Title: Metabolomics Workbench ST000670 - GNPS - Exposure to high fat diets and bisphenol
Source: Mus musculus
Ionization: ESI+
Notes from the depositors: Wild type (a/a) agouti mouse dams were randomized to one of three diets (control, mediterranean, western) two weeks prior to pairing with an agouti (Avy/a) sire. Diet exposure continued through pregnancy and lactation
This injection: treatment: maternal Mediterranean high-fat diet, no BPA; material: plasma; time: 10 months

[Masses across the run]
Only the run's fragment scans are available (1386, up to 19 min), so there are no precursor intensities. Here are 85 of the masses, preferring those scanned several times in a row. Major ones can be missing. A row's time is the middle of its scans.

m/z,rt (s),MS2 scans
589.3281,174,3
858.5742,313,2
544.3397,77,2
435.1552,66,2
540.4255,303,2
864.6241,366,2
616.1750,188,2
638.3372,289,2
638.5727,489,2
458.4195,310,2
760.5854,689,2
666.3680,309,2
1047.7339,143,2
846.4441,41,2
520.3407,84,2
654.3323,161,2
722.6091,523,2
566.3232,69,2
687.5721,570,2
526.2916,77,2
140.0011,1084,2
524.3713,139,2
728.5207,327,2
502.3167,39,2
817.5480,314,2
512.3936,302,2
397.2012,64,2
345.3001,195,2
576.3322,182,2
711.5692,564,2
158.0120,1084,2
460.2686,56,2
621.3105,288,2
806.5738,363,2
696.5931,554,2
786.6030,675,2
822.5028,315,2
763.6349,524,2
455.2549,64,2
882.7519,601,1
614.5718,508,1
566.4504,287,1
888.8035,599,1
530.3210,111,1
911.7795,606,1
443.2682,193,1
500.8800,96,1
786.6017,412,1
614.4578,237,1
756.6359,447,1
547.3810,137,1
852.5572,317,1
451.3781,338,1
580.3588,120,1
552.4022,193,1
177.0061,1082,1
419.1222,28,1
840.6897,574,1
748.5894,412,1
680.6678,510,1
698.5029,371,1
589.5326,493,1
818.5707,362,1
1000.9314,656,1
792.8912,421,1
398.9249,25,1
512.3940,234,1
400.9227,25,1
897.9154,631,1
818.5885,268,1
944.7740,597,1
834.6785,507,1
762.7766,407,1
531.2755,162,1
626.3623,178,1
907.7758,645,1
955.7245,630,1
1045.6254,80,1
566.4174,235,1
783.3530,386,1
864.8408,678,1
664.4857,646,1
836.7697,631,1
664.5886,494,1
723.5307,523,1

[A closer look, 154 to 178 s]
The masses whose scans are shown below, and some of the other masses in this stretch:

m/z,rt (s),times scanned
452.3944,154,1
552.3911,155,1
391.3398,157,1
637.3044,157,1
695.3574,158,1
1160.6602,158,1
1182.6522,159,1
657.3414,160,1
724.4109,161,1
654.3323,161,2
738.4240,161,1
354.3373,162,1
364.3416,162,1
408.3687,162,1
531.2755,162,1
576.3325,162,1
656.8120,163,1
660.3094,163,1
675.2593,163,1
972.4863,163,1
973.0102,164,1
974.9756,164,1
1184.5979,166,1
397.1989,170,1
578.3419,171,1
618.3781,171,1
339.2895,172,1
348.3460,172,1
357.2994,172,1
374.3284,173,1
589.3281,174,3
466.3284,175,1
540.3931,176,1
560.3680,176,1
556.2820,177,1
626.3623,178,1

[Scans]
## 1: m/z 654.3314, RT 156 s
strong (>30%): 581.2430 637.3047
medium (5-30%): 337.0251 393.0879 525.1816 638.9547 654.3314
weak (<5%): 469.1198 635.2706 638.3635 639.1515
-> Tentatively CC(C)(C)c1ccc(OP2(=O)OCC3(CO2)COP(=O)(Oc2ccc(C(C)(C)C)cc2C(C)(C)C)OC3)c(C(C)(C)C)c1 (C33H50O8P2, [M+NH4]+). Estimated probability 0.63.
Peak formulas, by exact mass: 393.0879 C15H23O8P2+; 469.1198 C21H27O8P2+ loss of C12H27N; 525.1816 C25H35O8P2+ loss of C8H19N; 581.2430 C29H43O8P2+ loss of C4H11N; 637.3047 C33H51O8P2+ loss of NH3; 654.3314 precursor
Ranked candidates for C33H50O8P2 [M+NH4]+: 0.63 CC(C)(C)c1ccc(OP2(=O)OCC3(CO2)COP(=O)(Oc2ccc(C(C)(C)C)cc2C(C)(C)C)OC3)c(C(C)(C)C)c1; 0.37 none of these

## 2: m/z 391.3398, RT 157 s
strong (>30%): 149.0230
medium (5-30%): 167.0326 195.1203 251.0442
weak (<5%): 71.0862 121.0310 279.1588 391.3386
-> Ion formula probably C22H47O5+. A better scan would help confirm this.

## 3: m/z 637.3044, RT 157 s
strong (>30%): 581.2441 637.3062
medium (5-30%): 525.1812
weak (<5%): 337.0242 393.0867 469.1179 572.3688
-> Comes out with scan 1, and the two masses fit one molecule, C33H50O8P2, as [M+NH4]+ there and [M+H]+ here. The ion is then C33H51O8P2+.
Peak formulas, by exact mass: 393.0867 C15H23O8P2+; 469.1179 C21H27O8P2+ loss of C12H24; 525.1812 C25H35O8P2+ loss of C8H16; 581.2441 C29H43O8P2+ loss of C4H8; 637.3062 precursor

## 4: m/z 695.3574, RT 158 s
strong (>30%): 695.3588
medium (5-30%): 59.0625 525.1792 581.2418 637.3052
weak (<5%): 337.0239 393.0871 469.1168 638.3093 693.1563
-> Ion formula probably C35H57N2O8P2+. Another ion of the same compound would help confirm this. Estimated probability 0.66.
Peak formulas, by exact mass: 469.1168 C21H27O8P2+; 525.1792 C25H35O8P2+ loss of C10H22N2; 581.2418 C29H43O8P2+ loss of C6H14N2; 637.3052 C33H51O8P2+ loss of C2H6N2; 695.3588 precursor

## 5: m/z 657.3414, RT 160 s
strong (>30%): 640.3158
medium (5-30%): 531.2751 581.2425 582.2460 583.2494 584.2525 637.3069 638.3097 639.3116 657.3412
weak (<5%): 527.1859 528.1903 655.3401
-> Neutral losses: NH3 to 640.3158. Candidate ion formulas, none certain: C39H44F3N4O2+ 0.11; C32H53N2O10S+ 0.08.

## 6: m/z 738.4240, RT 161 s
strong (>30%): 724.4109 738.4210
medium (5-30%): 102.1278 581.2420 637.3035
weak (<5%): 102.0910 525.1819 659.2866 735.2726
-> Small ions: 102.1278 C6H16N+. Candidate ion formulas, none certain: C42H60NO10+ 0.21; C35H64NO15+ 0.13.

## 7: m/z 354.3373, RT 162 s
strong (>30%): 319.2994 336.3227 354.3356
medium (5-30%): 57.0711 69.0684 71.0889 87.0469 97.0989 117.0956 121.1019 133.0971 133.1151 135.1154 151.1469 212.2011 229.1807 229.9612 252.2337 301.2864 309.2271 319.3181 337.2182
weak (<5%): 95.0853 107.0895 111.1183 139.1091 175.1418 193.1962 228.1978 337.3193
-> Ion formula probably C22H44NO2+.

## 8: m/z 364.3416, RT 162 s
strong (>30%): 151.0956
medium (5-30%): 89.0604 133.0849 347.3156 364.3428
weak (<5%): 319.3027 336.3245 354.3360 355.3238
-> Tentatively 2-[2-(2-tetradecoxyethoxy)ethoxy]ethanol, CCCCCCCCCCCCCCOCCOCCOCCO or a related isomer (C20H42O4, [M+NH4]+). Estimated probability 0.57. Class: Organooxygen compounds.
Peak formulas, by exact mass: 151.0956 C6H15O4+; 347.3156 C20H43O4+ loss of NH3; 364.3428 precursor

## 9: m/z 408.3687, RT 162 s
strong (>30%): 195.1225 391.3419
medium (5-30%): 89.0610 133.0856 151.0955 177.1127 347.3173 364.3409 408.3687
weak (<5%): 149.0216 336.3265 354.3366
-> Tentatively 2-[2-[2-(2-tetradecoxyethoxy)ethoxy]ethoxy]ethanol, CCCCCCCCCCCCCCOCCOCCOCCOCCO or a related isomer (C22H46O5, [M+NH4]+). Estimated probability 0.50. Class: Organooxygen compounds.
Peak formulas, by exact mass: 151.0955 C6H15O4+; 195.1225 C8H19O5+; 347.3173 C20H43O4+ loss of C2H7NO; 391.3419 C22H47O5+ loss of NH3; 408.3687 precursor

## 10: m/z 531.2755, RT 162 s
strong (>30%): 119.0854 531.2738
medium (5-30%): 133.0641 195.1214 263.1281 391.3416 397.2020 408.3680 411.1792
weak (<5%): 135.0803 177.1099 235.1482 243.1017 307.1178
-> Ion formula probably C33H39O6+. Another ion of the same compound would help confirm this. Estimated probability 0.81.
Peak formulas, by exact mass: 119.0854 C9H11+; 133.0641 C9H9O+; 195.1214 C8H19O5+; 235.1482 C18H19+; 263.1281 C15H19O4+; 307.1178 C16H19O6+; 397.2020 C24H29O5+ loss of C9H10O; 411.1792 C24H27O6+ loss of C9H12; 531.2738 precursor

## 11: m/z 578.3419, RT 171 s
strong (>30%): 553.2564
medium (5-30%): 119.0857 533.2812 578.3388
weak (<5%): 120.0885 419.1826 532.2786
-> Neutral losses: C2H7N to 533.2812. Small ions: 119.0857 C9H11+.

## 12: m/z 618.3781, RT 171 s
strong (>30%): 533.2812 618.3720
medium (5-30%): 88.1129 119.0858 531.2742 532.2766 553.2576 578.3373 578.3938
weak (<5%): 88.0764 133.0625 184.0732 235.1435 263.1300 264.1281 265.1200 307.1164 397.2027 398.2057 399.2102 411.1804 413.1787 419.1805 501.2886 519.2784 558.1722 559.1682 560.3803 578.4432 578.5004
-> Small ions: 119.0858 C9H11+, 88.1129 C5H14N+, 88.0764 C4H10NO+.

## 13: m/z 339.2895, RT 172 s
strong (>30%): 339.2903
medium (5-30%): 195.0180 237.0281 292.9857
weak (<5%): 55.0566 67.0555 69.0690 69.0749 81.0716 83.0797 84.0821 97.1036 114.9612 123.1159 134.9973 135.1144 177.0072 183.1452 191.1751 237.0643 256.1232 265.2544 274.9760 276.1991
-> Small ions: 84.0821 C5H10N+, 69.0690 C5H9+, 67.0555 C5H7+. Often a marker: 84.0821 (lysine or pipecolate immonium); isomers are possible.

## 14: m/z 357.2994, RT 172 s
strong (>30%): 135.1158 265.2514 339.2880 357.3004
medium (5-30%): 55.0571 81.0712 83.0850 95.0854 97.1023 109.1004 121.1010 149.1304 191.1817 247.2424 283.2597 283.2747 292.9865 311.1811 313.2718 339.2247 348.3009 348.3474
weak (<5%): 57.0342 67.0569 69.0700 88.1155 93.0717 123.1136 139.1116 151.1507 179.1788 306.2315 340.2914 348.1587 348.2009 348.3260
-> Composition C21H41O4+; not identified further. Estimated probability 1.00. Class: Glycerolipids.
Peak formulas, by exact mass: 81.0712 C6H9+; 83.0850 C6H11+; 95.0854 C7H11+; 97.1023 C7H13+; 109.1004 C8H13+; 121.1010 C9H13+; 135.1158 C10H15+; 247.2424 C18H31+; 265.2514 C18H33O+ loss of C3H8O3; 313.2718 C19H37O3+ loss of C2H4O; 339.2880 C21H39O3+ loss of H2O; 357.3004 precursor

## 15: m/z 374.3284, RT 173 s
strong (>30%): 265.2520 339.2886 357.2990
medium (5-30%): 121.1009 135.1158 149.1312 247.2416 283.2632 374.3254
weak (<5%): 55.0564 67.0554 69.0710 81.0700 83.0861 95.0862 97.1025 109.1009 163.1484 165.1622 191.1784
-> Lipid MG 18:1 (C21H40O4, [M+NH4]+); chains and positions are not fixed. Estimated probability 0.91.
Peak formulas, by exact mass: 121.1009 C9H13+; 135.1158 C10H15+; 247.2416 C18H31+; 265.2520 C18H33O+; 283.2632 C18H35O2+ loss of C3H9NO2; 339.2886 C21H39O3+ loss of H2O + NH3; 357.2990 C21H41O4+ loss of NH3; 374.3254 precursor

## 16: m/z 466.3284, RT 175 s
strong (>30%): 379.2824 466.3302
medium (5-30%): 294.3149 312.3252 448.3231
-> Ion formula probably C23H49NO6P+. A better scan would help confirm this.

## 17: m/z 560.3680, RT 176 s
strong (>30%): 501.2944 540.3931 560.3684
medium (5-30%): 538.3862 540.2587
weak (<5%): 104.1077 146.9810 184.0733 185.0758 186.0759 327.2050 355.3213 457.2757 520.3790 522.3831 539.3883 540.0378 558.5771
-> Composition C27H56NNaO7P+; not identified further.

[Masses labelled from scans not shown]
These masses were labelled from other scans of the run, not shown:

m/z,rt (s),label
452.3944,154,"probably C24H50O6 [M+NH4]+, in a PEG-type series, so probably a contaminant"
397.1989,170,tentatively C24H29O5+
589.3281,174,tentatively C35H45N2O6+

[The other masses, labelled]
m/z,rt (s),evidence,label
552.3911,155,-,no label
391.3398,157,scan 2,tentatively C22H47O5+
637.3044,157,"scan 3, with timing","probably [M+H]+ of the molecule that gives 654.3323 (C33H50O8P2), usually a lab contaminant"
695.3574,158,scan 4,tentatively C35H57N2O8P2+
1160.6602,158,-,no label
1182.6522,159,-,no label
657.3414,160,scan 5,no label
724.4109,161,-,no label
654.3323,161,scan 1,"tentatively CC(C)(C)c1ccc(OP2(=O)OCC3(CO2)COP(=O)(Oc2ccc(C(C)(C)C)cc2C(C)(C)C)OC3)c(C(C)(C)C)c1, C33H50O8P2 [M+NH4]+, usually a lab contaminant"
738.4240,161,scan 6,no label
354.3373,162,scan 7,tentatively C22H44NO2+
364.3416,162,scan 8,"tentatively 2-[2-(2-tetradecoxyethoxy)ethoxy]ethanol or an isomer, C20H42O4 [M+NH4]+, usually a lab contaminant"
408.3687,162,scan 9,"tentatively 2-[2-[2-(2-tetradecoxyethoxy)ethoxy]ethoxy]ethanol or an isomer, C22H46O5 [M+NH4]+, usually a lab contaminant"
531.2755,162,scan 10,tentatively C33H39O6+
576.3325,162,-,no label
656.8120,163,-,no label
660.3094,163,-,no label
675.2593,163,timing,"probably [M+K]+ of the molecule that gives 654.3323 (C33H50O8P2), usually a lab contaminant"
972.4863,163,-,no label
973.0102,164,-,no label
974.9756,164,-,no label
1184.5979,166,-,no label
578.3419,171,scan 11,no label
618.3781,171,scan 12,no label
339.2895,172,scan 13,no label
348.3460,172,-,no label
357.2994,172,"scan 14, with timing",probably [M+H]+ of the molecule that gives 374.3284 (MG 18:1)
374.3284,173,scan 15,"MG 18:1, C21H40O4 [M+NH4]+"
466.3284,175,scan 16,tentatively C23H49NO6P+
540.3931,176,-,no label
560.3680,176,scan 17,probably C27H56NNaO7P+
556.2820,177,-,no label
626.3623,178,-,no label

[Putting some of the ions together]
- At 161 s, 3 masses probably come from one molecule, tentatively CC(C)(C)c1ccc(OP2(=O)OCC3(CO2)COP(=O)(Oc2ccc(C(C)(C)C)cc2C(C)(C)C)OC3)c(C(C)(C)C)c1 (C33H50O8P2), usually a lab contaminant: 654.3323 [M+NH4]+, 637.3044 [M+H]+ and 675.2593 [M+K]+.
- At 173 s, 2 masses probably come from one molecule, MG 18:1 (C21H40O4): 374.3284 [M+NH4]+ and 357.2994 [M+H]+.